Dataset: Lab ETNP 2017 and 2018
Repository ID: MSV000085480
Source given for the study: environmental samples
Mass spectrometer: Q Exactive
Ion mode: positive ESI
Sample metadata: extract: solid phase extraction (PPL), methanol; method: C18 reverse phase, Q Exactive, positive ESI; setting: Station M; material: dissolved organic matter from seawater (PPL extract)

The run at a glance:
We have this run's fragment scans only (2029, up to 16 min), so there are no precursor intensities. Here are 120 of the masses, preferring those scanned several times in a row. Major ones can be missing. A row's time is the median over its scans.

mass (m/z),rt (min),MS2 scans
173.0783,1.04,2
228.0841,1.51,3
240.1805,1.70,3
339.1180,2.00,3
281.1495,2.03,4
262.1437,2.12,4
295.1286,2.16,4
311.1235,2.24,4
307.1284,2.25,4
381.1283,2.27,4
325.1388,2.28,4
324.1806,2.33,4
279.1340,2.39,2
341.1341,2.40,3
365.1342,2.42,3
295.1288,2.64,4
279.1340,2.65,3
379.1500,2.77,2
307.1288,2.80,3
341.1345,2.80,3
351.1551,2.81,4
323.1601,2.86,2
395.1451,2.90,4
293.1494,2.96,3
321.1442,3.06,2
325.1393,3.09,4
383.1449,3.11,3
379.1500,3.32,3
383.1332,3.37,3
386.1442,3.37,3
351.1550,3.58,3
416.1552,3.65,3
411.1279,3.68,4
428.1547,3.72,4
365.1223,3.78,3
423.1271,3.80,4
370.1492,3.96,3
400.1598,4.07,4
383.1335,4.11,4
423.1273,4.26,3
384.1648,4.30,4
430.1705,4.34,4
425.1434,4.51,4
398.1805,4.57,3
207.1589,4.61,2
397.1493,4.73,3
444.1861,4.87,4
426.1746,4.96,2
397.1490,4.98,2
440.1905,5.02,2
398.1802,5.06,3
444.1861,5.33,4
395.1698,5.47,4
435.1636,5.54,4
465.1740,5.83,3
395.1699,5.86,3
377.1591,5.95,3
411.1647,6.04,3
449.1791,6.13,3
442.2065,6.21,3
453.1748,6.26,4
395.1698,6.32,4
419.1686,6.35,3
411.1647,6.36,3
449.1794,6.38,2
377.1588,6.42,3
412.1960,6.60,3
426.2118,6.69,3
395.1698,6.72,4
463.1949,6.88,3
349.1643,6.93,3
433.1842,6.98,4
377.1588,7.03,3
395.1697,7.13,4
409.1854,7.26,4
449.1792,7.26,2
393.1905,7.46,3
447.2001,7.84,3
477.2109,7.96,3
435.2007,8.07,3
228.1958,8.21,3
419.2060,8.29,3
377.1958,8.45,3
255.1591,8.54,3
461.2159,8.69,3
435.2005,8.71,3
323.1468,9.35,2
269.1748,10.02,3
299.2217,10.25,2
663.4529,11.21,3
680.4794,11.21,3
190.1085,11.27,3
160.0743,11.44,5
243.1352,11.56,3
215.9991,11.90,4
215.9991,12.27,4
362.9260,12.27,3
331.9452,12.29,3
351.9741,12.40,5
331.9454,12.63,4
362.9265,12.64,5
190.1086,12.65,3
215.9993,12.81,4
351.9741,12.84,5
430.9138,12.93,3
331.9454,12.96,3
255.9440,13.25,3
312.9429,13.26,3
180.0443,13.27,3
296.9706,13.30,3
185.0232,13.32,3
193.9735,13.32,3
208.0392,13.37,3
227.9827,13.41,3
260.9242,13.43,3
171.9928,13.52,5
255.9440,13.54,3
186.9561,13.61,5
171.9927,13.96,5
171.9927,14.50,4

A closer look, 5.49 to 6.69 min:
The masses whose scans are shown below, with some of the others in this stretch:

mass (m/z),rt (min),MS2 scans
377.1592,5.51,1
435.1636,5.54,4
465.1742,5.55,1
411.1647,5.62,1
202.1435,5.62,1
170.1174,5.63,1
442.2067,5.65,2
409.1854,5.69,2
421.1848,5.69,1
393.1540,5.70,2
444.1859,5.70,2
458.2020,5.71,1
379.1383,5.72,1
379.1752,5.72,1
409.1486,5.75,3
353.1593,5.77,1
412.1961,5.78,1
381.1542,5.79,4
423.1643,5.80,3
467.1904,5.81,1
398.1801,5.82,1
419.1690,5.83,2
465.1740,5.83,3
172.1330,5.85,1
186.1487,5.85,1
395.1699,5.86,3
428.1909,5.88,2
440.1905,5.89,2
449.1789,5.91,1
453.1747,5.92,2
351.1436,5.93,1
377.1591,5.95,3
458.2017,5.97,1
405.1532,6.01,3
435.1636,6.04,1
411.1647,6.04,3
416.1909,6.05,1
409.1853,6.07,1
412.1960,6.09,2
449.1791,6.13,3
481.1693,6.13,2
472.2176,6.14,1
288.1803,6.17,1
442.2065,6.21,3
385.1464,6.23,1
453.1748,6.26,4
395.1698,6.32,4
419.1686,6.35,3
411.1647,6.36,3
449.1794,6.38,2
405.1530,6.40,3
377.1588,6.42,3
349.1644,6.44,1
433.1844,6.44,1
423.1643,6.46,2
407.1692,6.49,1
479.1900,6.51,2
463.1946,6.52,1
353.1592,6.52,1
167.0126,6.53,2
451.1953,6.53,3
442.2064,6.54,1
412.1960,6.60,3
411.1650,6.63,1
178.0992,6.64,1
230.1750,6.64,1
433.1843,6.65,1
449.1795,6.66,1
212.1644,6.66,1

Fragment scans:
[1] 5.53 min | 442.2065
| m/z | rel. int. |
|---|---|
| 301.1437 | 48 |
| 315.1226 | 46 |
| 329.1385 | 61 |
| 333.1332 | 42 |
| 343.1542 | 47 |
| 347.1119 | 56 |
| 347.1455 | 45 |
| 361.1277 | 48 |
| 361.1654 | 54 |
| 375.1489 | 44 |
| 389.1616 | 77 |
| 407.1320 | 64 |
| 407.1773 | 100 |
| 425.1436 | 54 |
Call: Ion formula C21H32NO9+; adduct and structure open. A better scan would help confirm this.

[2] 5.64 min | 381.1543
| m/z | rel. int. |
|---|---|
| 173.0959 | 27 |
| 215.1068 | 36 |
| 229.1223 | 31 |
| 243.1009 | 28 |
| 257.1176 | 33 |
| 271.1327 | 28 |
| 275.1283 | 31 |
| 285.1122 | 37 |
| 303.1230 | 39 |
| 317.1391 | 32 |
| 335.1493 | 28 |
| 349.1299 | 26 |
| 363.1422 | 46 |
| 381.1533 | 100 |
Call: C19H25O8+; most likely C19H24O8 as [M+H]+. No structure assigned.
Peak formulas, by exact mass:
- 173.0959: C12H13O+
- 215.1068: C14H15O2+
- 229.1223: C15H17O2+
- 243.1009: C15H15O3+
- 257.1176: C16H17O3+
- 271.1327: C17H19O3+
- 275.1283: C16H19O4+
- 285.1122: C17H17O4+
- 303.1230: C17H19O5+ (C2H6O3 lost)
- 317.1391: C18H21O5+ (CH2O2 + H2O lost)
- 335.1493: C18H23O6+ (CH2O2 lost)
- 381.1533: C19H25O8+ precursor

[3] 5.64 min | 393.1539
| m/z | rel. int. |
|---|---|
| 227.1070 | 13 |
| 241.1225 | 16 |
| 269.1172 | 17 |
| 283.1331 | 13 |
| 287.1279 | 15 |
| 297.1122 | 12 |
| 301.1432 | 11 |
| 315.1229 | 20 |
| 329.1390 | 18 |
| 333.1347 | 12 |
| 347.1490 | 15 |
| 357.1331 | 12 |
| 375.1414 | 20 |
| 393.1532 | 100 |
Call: C20H25O8+; most likely C20H24O8 as [M+H]+. No structure assigned.
Peak formulas, by exact mass:
- 227.1070: C15H15O2+
- 241.1225: C16H17O2+
- 269.1172: C17H17O3+
- 283.1331: C18H19O3+
- 287.1279: C17H19O4+
- 297.1122: C18H17O4+
- 301.1432: C18H21O4+ (C2H4O4 lost)
- 315.1229: C18H19O5+ (C2H6O3 lost)
- 329.1390: C19H21O5+ (CH2O2 + H2O lost)
- 347.1490: C19H23O6+ (CH2O2 lost)
- 357.1331: C20H21O6+ (2 H2O lost)
- 393.1532: C20H25O8+ precursor

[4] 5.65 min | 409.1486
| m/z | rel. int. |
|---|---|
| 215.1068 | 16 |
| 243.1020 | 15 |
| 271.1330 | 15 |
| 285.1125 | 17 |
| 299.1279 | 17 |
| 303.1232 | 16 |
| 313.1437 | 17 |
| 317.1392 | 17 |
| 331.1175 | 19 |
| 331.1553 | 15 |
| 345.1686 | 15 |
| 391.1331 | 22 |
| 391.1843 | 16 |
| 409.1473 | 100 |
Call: C20H25O9+; most likely C20H24O9 as [M+H]+. No structure assigned.
Peak formulas, by exact mass:
- 215.1068: C14H15O2+
- 243.1020: C15H15O3+
- 271.1330: C17H19O3+
- 285.1125: C17H17O4+
- 299.1279: C18H19O4+
- 303.1232: C17H19O5+
- 313.1437: C19H21O4+ (CH4O5 lost)
- 317.1392: C18H21O5+ (C2H4O4 lost)
- 331.1175: C18H19O6+ (C2H6O3 lost)
- 409.1473: C20H25O9+ precursor

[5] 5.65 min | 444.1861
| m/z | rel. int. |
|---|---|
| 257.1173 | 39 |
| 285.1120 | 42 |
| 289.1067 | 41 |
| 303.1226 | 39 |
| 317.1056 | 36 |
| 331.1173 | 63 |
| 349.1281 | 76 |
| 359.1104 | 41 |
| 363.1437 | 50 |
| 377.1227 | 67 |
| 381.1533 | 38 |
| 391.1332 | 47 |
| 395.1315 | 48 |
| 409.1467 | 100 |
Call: Ion formula C20H30NO10+; adduct and structure open.
Peak formulas, by exact mass:
- 285.1120: C17H17O4+
- 303.1226: C17H19O5+
- 331.1173: C18H19O6+
- 349.1281: C18H21O7+
- 363.1437: C19H23O7+
- 377.1227: C19H21O8+
- 381.1533: C19H25O8+ (CH5NO2 lost)

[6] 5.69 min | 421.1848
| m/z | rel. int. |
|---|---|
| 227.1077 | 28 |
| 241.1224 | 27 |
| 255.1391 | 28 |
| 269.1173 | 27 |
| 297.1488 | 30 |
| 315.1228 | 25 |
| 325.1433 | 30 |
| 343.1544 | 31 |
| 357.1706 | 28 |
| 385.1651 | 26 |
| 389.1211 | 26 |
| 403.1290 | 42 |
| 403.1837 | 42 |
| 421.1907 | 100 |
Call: C22H29O8+; most likely C22H28O8 as [M+H]+. No structure assigned.
Peak formulas, by exact mass:
- 241.1224: C16H17O2+
- 269.1173: C17H17O3+
- 297.1488: C19H21O3+
- 315.1228: C18H19O5+
- 325.1433: C20H21O4+
- 343.1544: C20H23O5+ (C2H6O3 lost)
- 357.1706: C21H25O5+ (CH2O2 + H2O lost)
- 385.1651: C22H25O6+ (2 H2O lost)
- 421.1907: C22H29O8+ precursor

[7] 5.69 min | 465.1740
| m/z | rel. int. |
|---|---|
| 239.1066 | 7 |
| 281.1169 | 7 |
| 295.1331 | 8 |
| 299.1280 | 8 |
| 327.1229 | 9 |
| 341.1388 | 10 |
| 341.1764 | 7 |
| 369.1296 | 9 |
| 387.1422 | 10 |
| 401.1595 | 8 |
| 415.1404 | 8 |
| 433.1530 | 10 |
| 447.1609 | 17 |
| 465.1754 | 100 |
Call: C23H29O10+; most likely C23H28O10 as [M+H]+. No structure assigned. A better scan would help confirm this.
Peak formulas, by exact mass:
- 239.1066: C16H15O2+
- 281.1169: C18H17O3+
- 295.1331: C19H19O3+
- 299.1280: C18H19O4+
- 327.1229: C19H19O5+
- 341.1388: C20H21O5+
- 401.1595: C22H25O7+ (CH2O2 + H2O lost)
- 465.1754: C23H29O10+ precursor

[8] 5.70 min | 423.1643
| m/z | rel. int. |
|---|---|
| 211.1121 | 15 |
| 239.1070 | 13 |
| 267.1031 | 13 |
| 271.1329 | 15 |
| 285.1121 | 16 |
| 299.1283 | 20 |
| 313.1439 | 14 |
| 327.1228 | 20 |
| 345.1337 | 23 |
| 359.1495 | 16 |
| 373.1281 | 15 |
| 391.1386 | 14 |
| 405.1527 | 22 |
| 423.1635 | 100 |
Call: C21H27O9+; most likely C21H26O9 as [M+H]+. No structure assigned.
Peak formulas, by exact mass:
- 211.1121: C15H15O+
- 239.1070: C16H15O2+
- 271.1329: C17H19O3+
- 285.1121: C17H17O4+
- 299.1283: C18H19O4+
- 313.1439: C19H21O4+
- 327.1228: C19H19O5+
- 345.1337: C19H21O6+ (C2H6O3 lost)
- 359.1495: C20H23O6+ (CH2O2 + H2O lost)
- 373.1281: C20H21O7+
- 391.1386: C20H23O8+ (CH4O lost)
- 423.1635: C21H27O9+ precursor

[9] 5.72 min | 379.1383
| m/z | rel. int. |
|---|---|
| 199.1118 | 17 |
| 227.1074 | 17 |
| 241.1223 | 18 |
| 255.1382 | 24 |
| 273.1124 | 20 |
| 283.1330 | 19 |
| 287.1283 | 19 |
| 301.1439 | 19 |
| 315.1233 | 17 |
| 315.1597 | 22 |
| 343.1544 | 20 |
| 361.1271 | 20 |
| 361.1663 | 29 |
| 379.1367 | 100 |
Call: Ion formula C19H23O8+; adduct and structure open.
Peak formulas, by exact mass:
- 199.1118: C14H15O+
- 227.1074: C15H15O2+
- 241.1223: C16H17O2+
- 255.1382: C17H19O2+
- 273.1124: C16H17O4+
- 283.1330: C18H19O3+ (CH4O5 lost)
- 287.1283: C17H19O4+ (C2H4O4 lost)
- 301.1439: C18H21O4+ (CH2O4 lost)
- 315.1233: C18H19O5+ (CH2O2 + H2O lost)
- 361.1271: C19H21O7+ (H2O lost)
- 379.1367: C19H23O8+ precursor

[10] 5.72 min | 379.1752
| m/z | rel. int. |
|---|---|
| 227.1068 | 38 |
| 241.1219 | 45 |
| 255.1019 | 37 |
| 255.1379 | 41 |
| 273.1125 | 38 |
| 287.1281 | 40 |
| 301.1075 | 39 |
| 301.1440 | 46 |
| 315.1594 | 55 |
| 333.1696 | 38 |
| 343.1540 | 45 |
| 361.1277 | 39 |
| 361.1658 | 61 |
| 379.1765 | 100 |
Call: C20H27O7+; most likely C20H26O7 as [M+H]+. No structure assigned.
Peak formulas, by exact mass:
- 227.1068: C15H15O2+
- 241.1219: C16H17O2+
- 255.1379: C17H19O2+
- 273.1125: C16H17O4+
- 287.1281: C17H19O4+ (C3H8O3 lost)
- 301.1075: C17H17O5+
- 301.1440: C18H21O4+ (C2H6O3 lost)
- 315.1594: C19H23O4+ (CH2O2 + H2O lost)
- 333.1696: C19H25O5+ (CH2O2 lost)
- 343.1540: C20H23O5+ (2 H2O lost)
- 379.1765: C20H27O7+ precursor

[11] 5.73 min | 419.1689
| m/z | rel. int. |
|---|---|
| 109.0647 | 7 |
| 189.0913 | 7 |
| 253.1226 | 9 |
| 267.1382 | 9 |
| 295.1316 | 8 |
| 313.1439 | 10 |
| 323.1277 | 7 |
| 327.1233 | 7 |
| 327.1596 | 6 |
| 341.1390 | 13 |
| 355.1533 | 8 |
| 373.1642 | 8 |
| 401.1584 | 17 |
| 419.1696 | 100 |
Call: Ion formula probably C22H27O8+.
Peak formulas, by exact mass:
- 109.0647: C7H9O+
- 189.0913: C12H13O2+
- 253.1226: C17H17O2+
- 267.1382: C18H19O2+
- 313.1439: C19H21O4+
- 323.1277: C20H19O4+
- 327.1233: C19H19O5+ (C3H8O3 lost)
- 327.1596: C20H23O4+ (C2H4O4 lost)
- 341.1390: C20H21O5+ (C2H6O3 lost)
- 355.1533: C21H23O5+ (CH2O2 + H2O lost)
- 373.1642: C21H25O6+ (CH2O2 lost)
- 401.1584: C22H25O7+ (H2O lost)
- 419.1696: C22H27O8+ precursor

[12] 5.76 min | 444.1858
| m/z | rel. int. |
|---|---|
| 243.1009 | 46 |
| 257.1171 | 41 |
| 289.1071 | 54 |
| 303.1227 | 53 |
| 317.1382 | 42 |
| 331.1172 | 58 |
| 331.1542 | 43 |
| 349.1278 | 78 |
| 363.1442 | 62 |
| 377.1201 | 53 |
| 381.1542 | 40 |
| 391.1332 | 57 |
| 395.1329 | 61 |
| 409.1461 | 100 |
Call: Ion formula C20H30NO10+; adduct and structure open.
Peak formulas, by exact mass:
- 243.1009: C15H15O3+
- 303.1227: C17H19O5+
- 317.1382: C18H21O5+
- 331.1172: C18H19O6+
- 331.1542: C19H23O5+
- 349.1278: C18H21O7+
- 363.1442: C19H23O7+
- 381.1542: C19H25O8+ (CH5NO2 lost)
- 395.1329: C19H23O9+

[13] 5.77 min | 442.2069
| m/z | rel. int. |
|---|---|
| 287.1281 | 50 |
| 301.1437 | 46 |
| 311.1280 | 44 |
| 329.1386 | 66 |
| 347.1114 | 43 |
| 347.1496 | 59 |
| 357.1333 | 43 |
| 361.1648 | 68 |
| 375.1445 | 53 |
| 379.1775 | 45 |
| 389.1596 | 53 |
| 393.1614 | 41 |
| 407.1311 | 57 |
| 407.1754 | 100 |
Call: C21H32NO9+; most likely C21H28O9 as [M+NH4]+. No structure assigned.
Peak formulas, by exact mass:
- 301.1437: C18H21O4+
- 311.1280: C19H19O4+
- 329.1386: C19H21O5+
- 347.1496: C19H23O6+
- 357.1333: C20H21O6+
- 361.1648: C20H25O6+
- 375.1445: C20H23O7+
- 389.1596: C21H25O7+ (2 H2O + NH3 lost)

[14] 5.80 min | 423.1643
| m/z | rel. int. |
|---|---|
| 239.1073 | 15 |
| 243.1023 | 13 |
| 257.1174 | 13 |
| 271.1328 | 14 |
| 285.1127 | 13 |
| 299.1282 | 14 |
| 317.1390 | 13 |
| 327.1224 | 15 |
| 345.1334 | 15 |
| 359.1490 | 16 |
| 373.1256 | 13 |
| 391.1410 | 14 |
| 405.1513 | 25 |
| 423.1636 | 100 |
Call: C21H27O9+; most likely C21H26O9 as [M+H]+. No structure assigned.
Peak formulas, by exact mass:
- 239.1073: C16H15O2+
- 243.1023: C15H15O3+
- 257.1174: C16H17O3+
- 271.1328: C17H19O3+
- 285.1127: C17H17O4+
- 299.1282: C18H19O4+
- 317.1390: C18H21O5+
- 327.1224: C19H19O5+
- 345.1334: C19H21O6+ (C2H6O3 lost)
- 359.1490: C20H23O6+ (CH2O2 + H2O lost)
- 423.1636: C21H27O9+ precursor

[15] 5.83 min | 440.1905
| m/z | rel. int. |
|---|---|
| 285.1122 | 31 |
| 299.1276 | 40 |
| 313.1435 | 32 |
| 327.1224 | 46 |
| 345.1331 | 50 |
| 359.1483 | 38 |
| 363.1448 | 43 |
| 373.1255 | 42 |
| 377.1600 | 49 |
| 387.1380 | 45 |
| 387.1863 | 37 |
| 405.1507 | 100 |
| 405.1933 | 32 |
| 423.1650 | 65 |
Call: Ion formula C21H30NO9+; adduct and structure open.
Peak formulas, by exact mass:
- 299.1276: C18H19O4+
- 313.1435: C19H21O4+
- 327.1224: C19H19O5+
- 345.1331: C19H21O6+
- 359.1483: C20H23O6+
- 363.1448: C19H23O7+ (C2H7NO2 lost)
- 377.1600: C20H25O7+ (CH5NO2 lost)
- 423.1650: C21H27O9+ (NH3 lost)

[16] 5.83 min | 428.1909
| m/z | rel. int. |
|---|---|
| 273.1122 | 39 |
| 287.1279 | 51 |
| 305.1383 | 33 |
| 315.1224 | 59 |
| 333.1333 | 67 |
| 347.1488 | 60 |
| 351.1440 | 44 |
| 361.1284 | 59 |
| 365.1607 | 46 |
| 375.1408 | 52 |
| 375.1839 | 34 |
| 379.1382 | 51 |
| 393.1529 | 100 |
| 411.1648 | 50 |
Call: C20H30NO9+; most likely C20H26O9 as [M+NH4]+. No structure assigned.
Peak formulas, by exact mass:
- 287.1279: C17H19O4+
- 305.1383: C17H21O5+
- 315.1224: C18H19O5+
- 333.1333: C18H21O6+
- 347.1488: C19H23O6+
- 351.1440: C18H23O7+ (C2H7NO2 lost)
- 361.1284: C19H21O7+
- 379.1382: C19H23O8+
- 411.1648: C20H27O9+ (NH3 lost)

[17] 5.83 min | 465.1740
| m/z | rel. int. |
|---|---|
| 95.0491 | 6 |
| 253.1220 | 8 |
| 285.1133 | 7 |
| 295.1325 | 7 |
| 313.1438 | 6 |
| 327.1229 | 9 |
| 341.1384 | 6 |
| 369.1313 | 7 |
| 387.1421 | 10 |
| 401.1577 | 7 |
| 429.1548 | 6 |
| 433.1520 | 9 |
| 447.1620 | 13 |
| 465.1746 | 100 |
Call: Ion formula probably C23H29O10+. A better scan would help confirm this.
Peak formulas, by exact mass:
- 95.0491: C6H7O+
- 253.1220: C17H17O2+
- 295.1325: C19H19O3+
- 313.1438: C19H21O4+
- 327.1229: C19H19O5+
- 341.1384: C20H21O5+
- 429.1548: C23H25O8+ (2 H2O lost)
- 465.1746: C23H29O10+ precursor

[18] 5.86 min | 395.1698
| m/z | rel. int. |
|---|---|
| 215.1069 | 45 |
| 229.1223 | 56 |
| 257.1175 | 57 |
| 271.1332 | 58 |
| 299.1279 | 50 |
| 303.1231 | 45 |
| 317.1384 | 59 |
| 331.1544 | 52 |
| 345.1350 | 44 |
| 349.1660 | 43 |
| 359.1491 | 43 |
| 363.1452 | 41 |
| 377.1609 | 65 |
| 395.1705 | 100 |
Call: C20H27O8+; most likely C20H26O8 as [M+H]+. No structure assigned.
Peak formulas, by exact mass:
- 215.1069: C14H15O2+
- 229.1223: C15H17O2+
- 257.1175: C16H17O3+
- 271.1332: C17H19O3+
- 299.1279: C18H19O4+
- 303.1231: C17H19O5+ (C3H8O3 lost)
- 317.1384: C18H21O5+ (C2H6O3 lost)
- 331.1544: C19H23O5+ (CH2O2 + H2O lost)
- 359.1491: C20H23O6+ (2 H2O lost)
- 395.1705: C20H27O8+ precursor

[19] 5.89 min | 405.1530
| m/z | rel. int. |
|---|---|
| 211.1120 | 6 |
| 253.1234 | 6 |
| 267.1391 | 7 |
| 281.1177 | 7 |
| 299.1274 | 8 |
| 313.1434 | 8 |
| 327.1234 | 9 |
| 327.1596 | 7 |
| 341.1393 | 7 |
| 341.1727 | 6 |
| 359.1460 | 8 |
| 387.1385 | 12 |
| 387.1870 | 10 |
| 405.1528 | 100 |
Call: Ion formula probably C21H25O8+. A better scan would help confirm this.
Peak formulas, by exact mass:
- 211.1120: C15H15O+
- 281.1177: C18H17O3+
- 299.1274: C18H19O4+
- 313.1434: C19H21O4+ (C2H4O4 lost)
- 327.1234: C19H19O5+ (C2H6O3 lost)
- 327.1596: C20H23O4+ (CH2O4 lost)
- 341.1393: C20H21O5+ (CH2O2 + H2O lost)
- 405.1528: C21H25O8+ precursor

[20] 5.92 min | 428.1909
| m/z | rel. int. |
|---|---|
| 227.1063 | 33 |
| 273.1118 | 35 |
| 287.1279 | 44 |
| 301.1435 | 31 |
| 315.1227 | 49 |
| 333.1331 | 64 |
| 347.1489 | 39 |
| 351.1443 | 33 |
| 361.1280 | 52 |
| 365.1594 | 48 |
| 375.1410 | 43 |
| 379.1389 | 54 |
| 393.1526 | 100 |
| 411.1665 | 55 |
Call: C20H30NO9+; most likely C20H26O9 as [M+NH4]+. No structure assigned.
Peak formulas, by exact mass:
- 227.1063: C15H15O2+
- 287.1279: C17H19O4+
- 301.1435: C18H21O4+
- 315.1227: C18H19O5+
- 333.1331: C18H21O6+
- 347.1489: C19H23O6+
- 351.1443: C18H23O7+ (C2H7NO2 lost)
- 361.1280: C19H21O7+
- 365.1594: C19H25O7+ (CH5NO2 lost)
- 379.1389: C19H23O8+

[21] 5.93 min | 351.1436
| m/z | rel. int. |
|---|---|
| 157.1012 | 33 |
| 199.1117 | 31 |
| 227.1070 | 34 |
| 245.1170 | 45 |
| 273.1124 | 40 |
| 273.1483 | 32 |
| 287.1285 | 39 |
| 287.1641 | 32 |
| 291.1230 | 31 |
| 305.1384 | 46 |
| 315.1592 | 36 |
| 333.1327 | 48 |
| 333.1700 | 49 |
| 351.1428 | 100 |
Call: C18H23O7+; most likely C18H22O7 as [M+H]+. No structure assigned.
Peak formulas, by exact mass:
- 157.1012: C12H13+
- 199.1117: C14H15O+
- 227.1070: C15H15O2+
- 245.1170: C15H17O3+
- 273.1124: C16H17O4+ (C2H6O3 lost)
- 273.1483: C17H21O3+ (CH2O4 lost)
- 287.1285: C17H19O4+ (CH2O2 + H2O lost)
- 291.1230: C16H19O5+ (C2H4O2 lost)
- 305.1384: C17H21O5+ (CH2O2 lost)
- 333.1327: C18H21O6+ (H2O lost)
- 351.1428: C18H23O7+ precursor

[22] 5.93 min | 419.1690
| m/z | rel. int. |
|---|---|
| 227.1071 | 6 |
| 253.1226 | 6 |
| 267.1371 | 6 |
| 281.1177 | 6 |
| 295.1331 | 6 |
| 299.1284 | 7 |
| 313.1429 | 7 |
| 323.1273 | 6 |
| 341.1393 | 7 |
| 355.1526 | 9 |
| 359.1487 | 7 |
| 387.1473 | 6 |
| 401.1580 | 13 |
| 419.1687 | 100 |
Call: Likely metal adduct ion.

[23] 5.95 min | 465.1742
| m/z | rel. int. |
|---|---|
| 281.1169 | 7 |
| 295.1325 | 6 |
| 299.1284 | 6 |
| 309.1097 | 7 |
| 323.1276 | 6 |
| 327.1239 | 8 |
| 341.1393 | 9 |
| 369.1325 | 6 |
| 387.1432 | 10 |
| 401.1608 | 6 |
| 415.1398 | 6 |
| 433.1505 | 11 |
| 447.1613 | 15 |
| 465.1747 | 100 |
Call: Ion formula probably C23H29O10+. A better scan would help confirm this.
Peak formulas, by exact mass:
- 281.1169: C18H17O3+
- 295.1325: C19H19O3+
- 299.1284: C18H19O4+
- 323.1276: C20H19O4+
- 341.1393: C20H21O5+
- 369.1325: C21H21O6+
- 387.1432: C21H23O7+ (C2H6O3 lost)
- 401.1608: C22H25O7+ (CH2O2 + H2O lost)
- 415.1398: C22H23O8+
- 433.1505: C22H25O9+ (CH4O lost)
- 465.1747: C23H29O10+ precursor

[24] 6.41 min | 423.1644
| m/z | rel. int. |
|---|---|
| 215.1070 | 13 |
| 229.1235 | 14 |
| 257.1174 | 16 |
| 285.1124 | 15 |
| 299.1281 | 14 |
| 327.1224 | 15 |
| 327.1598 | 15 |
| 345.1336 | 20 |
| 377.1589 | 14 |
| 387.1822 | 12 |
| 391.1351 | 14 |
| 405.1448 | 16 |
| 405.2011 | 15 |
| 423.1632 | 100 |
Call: C21H27O9+; most likely C21H26O9 as [M+H]+. No structure assigned.
Peak formulas, by exact mass:
- 215.1070: C14H15O2+
- 257.1174: C16H17O3+
- 285.1124: C17H17O4+
- 299.1281: C18H19O4+
- 327.1224: C19H19O5+
- 327.1598: C20H23O4+ (CH4O5 lost)
- 345.1336: C19H21O6+ (C2H6O3 lost)
- 377.1589: C20H25O7+ (CH2O2 lost)
- 423.1632: C21H27O9+ precursor

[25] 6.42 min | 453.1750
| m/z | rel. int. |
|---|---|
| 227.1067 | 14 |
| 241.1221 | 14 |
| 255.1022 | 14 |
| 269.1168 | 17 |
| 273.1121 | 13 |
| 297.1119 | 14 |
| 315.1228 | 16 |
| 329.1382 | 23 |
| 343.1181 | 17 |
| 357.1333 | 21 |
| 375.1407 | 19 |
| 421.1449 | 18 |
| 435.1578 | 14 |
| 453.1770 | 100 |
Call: C22H29O10+; most likely C22H28O10 as [M+H]+. No structure assigned.
Peak formulas, by exact mass:
- 227.1067: C15H15O2+
- 241.1221: C16H17O2+
- 255.1022: C16H15O3+
- 269.1168: C17H17O3+
- 273.1121: C16H17O4+
- 315.1228: C18H19O5+
- 329.1382: C19H21O5+
- 343.1181: C19H19O6+
- 357.1333: C20H21O6+
- 453.1770: C22H29O10+ precursor

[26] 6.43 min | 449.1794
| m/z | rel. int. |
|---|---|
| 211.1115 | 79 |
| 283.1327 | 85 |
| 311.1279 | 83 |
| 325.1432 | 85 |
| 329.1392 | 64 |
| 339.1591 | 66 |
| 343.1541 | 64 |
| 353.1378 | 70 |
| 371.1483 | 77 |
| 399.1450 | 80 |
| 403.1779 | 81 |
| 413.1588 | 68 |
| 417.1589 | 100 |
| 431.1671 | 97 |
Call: C23H29O9+; most likely C23H28O9 as [M+H]+. No structure assigned. A better scan would help confirm this.
Peak formulas, by exact mass:
- 211.1115: C15H15O+
- 283.1327: C18H19O3+
- 311.1279: C19H19O4+
- 325.1432: C20H21O4+
- 329.1392: C19H21O5+
- 339.1591: C21H23O4+
- 343.1541: C20H23O5+
- 353.1378: C21H21O5+
- 371.1483: C21H23O6+ (C2H6O3 lost)
- 399.1450: C22H23O7+
- 413.1588: C23H25O7+ (2 H2O lost)

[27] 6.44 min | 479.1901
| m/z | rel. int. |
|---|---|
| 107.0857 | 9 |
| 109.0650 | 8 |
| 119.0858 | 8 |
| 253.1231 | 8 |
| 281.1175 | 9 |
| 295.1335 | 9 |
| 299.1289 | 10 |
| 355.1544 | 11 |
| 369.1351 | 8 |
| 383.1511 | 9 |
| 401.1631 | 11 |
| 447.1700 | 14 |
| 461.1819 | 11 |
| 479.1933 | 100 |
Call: C24H31O10+; most likely C24H30O10 as [M+H]+. No structure assigned. A better scan would help confirm this.
Peak formulas, by exact mass:
- 107.0857: C8H11+
- 109.0650: C7H9O+
- 119.0858: C9H11+
- 253.1231: C17H17O2+
- 281.1175: C18H17O3+
- 295.1335: C19H19O3+
- 355.1544: C21H23O5+
- 461.1819: C24H29O9+ (H2O lost)
- 479.1933: C24H31O10+ precursor

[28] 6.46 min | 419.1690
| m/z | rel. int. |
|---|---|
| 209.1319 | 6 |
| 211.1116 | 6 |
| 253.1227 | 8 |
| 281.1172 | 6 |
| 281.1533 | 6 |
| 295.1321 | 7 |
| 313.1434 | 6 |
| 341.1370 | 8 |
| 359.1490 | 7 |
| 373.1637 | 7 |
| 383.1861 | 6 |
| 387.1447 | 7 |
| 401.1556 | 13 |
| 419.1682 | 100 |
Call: Ion formula C22H27O8+; adduct and structure open. A better scan would help confirm this.
Peak formulas, by exact mass:
- 209.1319: C16H17+
- 211.1116: C15H15O+
- 253.1227: C17H17O2+
- 281.1172: C18H17O3+
- 281.1533: C19H21O2+
- 295.1321: C19H19O3+
- 313.1434: C19H21O4+
- 359.1490: C20H23O6+ (C2H4O2 lost)
- 373.1637: C21H25O6+ (CH2O2 lost)
- 387.1447: C21H23O7+ (CH4O lost)
- 419.1682: C22H27O8+ precursor

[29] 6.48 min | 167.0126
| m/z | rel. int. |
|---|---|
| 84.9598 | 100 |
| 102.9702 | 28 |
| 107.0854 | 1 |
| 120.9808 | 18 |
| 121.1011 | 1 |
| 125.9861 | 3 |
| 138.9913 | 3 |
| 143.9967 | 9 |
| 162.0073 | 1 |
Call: Likely inorganic or metal-containing ion.

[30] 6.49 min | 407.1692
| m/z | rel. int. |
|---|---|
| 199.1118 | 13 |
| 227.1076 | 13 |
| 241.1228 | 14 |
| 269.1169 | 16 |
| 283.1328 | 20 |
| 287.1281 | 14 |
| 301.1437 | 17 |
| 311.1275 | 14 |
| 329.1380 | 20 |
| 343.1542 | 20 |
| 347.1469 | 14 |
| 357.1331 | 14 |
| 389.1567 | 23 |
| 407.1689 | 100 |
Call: C21H27O8+; most likely C21H26O8 as [M+H]+. No structure assigned.
Peak formulas, by exact mass:
- 199.1118: C14H15O+
- 227.1076: C15H15O2+
- 241.1228: C16H17O2+
- 269.1169: C17H17O3+
- 283.1328: C18H19O3+
- 287.1281: C17H19O4+
- 301.1437: C18H21O4+
- 311.1275: C19H19O4+
- 329.1380: C19H21O5+ (C2H6O3 lost)
- 343.1542: C20H23O5+ (CH2O2 + H2O lost)
- 357.1331: C20H21O6+
- 407.1689: C21H27O8+ precursor

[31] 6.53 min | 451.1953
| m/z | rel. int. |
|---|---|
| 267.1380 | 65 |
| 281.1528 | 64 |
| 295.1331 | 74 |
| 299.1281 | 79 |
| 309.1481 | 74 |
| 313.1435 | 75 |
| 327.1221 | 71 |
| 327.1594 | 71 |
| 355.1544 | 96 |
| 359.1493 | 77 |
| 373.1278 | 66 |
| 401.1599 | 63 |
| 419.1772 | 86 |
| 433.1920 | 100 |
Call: C23H31O9+; most likely C23H30O9 as [M+H]+. No structure assigned. A better scan would help confirm this.
Peak formulas, by exact mass:
- 267.1380: C18H19O2+
- 281.1528: C19H21O2+
- 299.1281: C18H19O4+
- 309.1481: C20H21O3+
- 313.1435: C19H21O4+
- 327.1594: C20H23O4+
- 355.1544: C21H23O5+
- 359.1493: C20H23O6+ (C3H8O3 lost)
- 373.1278: C20H21O7+
- 401.1599: C22H25O7+

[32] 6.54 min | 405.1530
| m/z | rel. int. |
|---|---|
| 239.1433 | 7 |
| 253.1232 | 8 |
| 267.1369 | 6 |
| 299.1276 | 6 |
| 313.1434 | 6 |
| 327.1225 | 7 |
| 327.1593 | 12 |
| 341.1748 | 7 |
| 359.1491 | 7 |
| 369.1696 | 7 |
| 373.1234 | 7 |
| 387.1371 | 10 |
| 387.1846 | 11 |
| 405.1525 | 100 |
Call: Ion formula C21H25O8+; adduct and structure open. Possibly formed in the source.
Peak formulas, by exact mass:
- 239.1433: C17H19O+
- 253.1232: C17H17O2+
- 299.1276: C18H19O4+
- 313.1434: C19H21O4+ (C2H4O4 lost)
- 327.1225: C19H19O5+ (C2H6O3 lost)
- 327.1593: C20H23O4+ (CH2O4 lost)
- 359.1491: C20H23O6+ (CH2O2 lost)
- 405.1525: C21H25O8+ precursor

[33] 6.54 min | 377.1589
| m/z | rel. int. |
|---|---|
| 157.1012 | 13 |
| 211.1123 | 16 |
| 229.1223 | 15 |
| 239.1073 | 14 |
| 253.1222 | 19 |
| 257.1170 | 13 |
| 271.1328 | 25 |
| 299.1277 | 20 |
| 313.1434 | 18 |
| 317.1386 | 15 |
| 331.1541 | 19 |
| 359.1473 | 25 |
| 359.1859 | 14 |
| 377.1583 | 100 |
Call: Ion formula C20H25O7+; adduct and structure open.
Peak formulas, by exact mass:
- 157.1012: C12H13+
- 211.1123: C15H15O+
- 229.1223: C15H17O2+
- 239.1073: C16H15O2+
- 253.1222: C17H17O2+
- 257.1170: C16H17O3+
- 271.1328: C17H19O3+
- 299.1277: C18H19O4+ (C2H6O3 lost)
- 313.1434: C19H21O4+ (CH2O2 + H2O lost)
- 317.1386: C18H21O5+ (C2H4O2 lost)
- 331.1541: C19H23O5+ (CH2O2 lost)
- 377.1583: C20H25O7+ precursor

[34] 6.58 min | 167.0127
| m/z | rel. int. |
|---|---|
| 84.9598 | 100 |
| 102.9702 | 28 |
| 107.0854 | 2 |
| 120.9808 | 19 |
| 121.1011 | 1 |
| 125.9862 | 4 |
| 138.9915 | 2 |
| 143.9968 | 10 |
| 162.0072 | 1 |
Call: Likely inorganic or metal-containing ion.

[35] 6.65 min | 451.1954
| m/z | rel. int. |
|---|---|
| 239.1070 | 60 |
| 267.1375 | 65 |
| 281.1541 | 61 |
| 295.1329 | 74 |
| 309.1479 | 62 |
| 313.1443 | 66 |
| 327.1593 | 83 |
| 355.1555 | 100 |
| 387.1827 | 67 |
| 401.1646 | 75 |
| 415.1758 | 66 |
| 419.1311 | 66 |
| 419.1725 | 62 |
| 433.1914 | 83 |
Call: C23H31O9+; most likely C23H30O9 as [M+H]+. No structure assigned.
Peak formulas, by exact mass:
- 239.1070: C16H15O2+
- 267.1375: C18H19O2+
- 281.1541: C19H21O2+
- 309.1479: C20H21O3+
- 313.1443: C19H21O4+
- 327.1593: C20H23O4+
- 415.1758: C23H27O7+ (2 H2O lost)

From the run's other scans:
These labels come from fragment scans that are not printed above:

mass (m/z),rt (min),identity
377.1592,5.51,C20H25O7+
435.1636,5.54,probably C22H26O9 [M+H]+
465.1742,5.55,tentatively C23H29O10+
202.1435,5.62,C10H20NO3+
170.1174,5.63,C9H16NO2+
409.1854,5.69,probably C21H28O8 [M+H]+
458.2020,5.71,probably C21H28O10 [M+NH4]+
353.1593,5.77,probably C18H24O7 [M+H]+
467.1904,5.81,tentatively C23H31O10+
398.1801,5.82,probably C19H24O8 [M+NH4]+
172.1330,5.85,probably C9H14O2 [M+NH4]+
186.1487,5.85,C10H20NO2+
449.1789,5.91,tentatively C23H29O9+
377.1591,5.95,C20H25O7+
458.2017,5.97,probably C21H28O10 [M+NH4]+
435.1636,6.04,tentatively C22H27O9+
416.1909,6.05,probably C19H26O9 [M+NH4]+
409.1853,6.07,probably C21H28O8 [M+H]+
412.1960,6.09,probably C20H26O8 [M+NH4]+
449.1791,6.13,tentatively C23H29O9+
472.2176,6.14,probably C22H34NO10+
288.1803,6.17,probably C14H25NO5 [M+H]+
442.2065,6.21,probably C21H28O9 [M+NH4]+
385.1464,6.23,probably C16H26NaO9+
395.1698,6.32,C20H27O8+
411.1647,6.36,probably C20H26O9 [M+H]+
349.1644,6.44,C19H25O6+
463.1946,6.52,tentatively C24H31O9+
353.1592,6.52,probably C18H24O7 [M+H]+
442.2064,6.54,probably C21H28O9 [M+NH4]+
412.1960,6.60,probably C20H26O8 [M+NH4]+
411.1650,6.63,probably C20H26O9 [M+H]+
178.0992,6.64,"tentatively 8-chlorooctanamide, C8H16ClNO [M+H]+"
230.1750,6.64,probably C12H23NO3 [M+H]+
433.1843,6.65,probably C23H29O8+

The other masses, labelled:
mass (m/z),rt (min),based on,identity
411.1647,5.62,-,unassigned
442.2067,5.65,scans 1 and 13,probably C21H28O9 [M+NH4]+
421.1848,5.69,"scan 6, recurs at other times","probably C22H28O8 [M+H]+ (perhaps background, or a peak's tail)"
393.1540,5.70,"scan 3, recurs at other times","probably C20H24O8 [M+H]+ (perhaps background, or a peak's tail)"
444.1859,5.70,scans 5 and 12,C20H30NO10+
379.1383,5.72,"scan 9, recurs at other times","C19H23O8+ (perhaps background, or a peak's tail)"
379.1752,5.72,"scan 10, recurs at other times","probably C20H26O7 [M+H]+ (perhaps background, or a peak's tail)"
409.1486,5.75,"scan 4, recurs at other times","probably C20H24O9 [M+H]+ (perhaps background, or a peak's tail)"
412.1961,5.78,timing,probably [M+NH4]+ of the molecule that gives 395.1699 (C20H26O8)
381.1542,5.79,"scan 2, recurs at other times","probably C19H24O8 [M+H]+ (perhaps background, or a peak's tail)"
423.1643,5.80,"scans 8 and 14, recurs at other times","probably C21H26O9 [M+H]+ (perhaps background, or a peak's tail)"
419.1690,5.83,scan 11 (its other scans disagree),tentatively C22H27O8+
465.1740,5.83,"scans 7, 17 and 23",probably C23H28O10 [M+H]+
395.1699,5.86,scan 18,probably C20H26O8 [M+H]+
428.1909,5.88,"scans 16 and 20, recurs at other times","probably C20H26O9 [M+NH4]+ (perhaps background, or a peak's tail)"
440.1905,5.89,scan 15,C21H30NO9+
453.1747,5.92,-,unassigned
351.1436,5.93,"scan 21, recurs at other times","probably C18H22O7 [M+H]+ (perhaps background, or a peak's tail)"
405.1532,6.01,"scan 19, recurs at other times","tentatively C21H25O8+ (perhaps background, or a peak's tail)"
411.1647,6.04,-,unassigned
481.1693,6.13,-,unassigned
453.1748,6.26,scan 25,probably C22H28O10 [M+H]+
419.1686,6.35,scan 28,probably C22H27O8+
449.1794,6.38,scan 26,probably C23H28O9 [M+H]+
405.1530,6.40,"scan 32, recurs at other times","probably C21H25O8+ (perhaps background, or a peak's tail)"
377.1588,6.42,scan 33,C20H25O7+
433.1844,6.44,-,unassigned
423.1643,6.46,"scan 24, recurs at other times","probably C21H26O9 [M+H]+ (perhaps background, or a peak's tail)"
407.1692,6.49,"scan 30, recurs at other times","probably C21H26O8 [M+H]+ (perhaps background, or a peak's tail)"
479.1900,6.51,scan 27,probably C24H30O10 [M+H]+
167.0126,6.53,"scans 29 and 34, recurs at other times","probably an inorganic or metal-containing ion (perhaps background, or a peak's tail)"
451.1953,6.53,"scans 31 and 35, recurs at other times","probably C23H30O9 [M+H]+ (perhaps background, or a peak's tail)"
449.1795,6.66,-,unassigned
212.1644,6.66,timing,probably [M+H-H2O]+ of the molecule that gives 230.1750 (C12H23NO3)

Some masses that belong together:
- At 5.86 min, 2 masses probably come from one molecule, C20H26O8: 395.1699 [M+H]+ and 412.1961 [M+NH4]+.
- At 6.64 min, 2 masses probably come from one molecule, C12H23NO3: 230.1750 [M+H]+ and 212.1644 [M+H-H2O]+.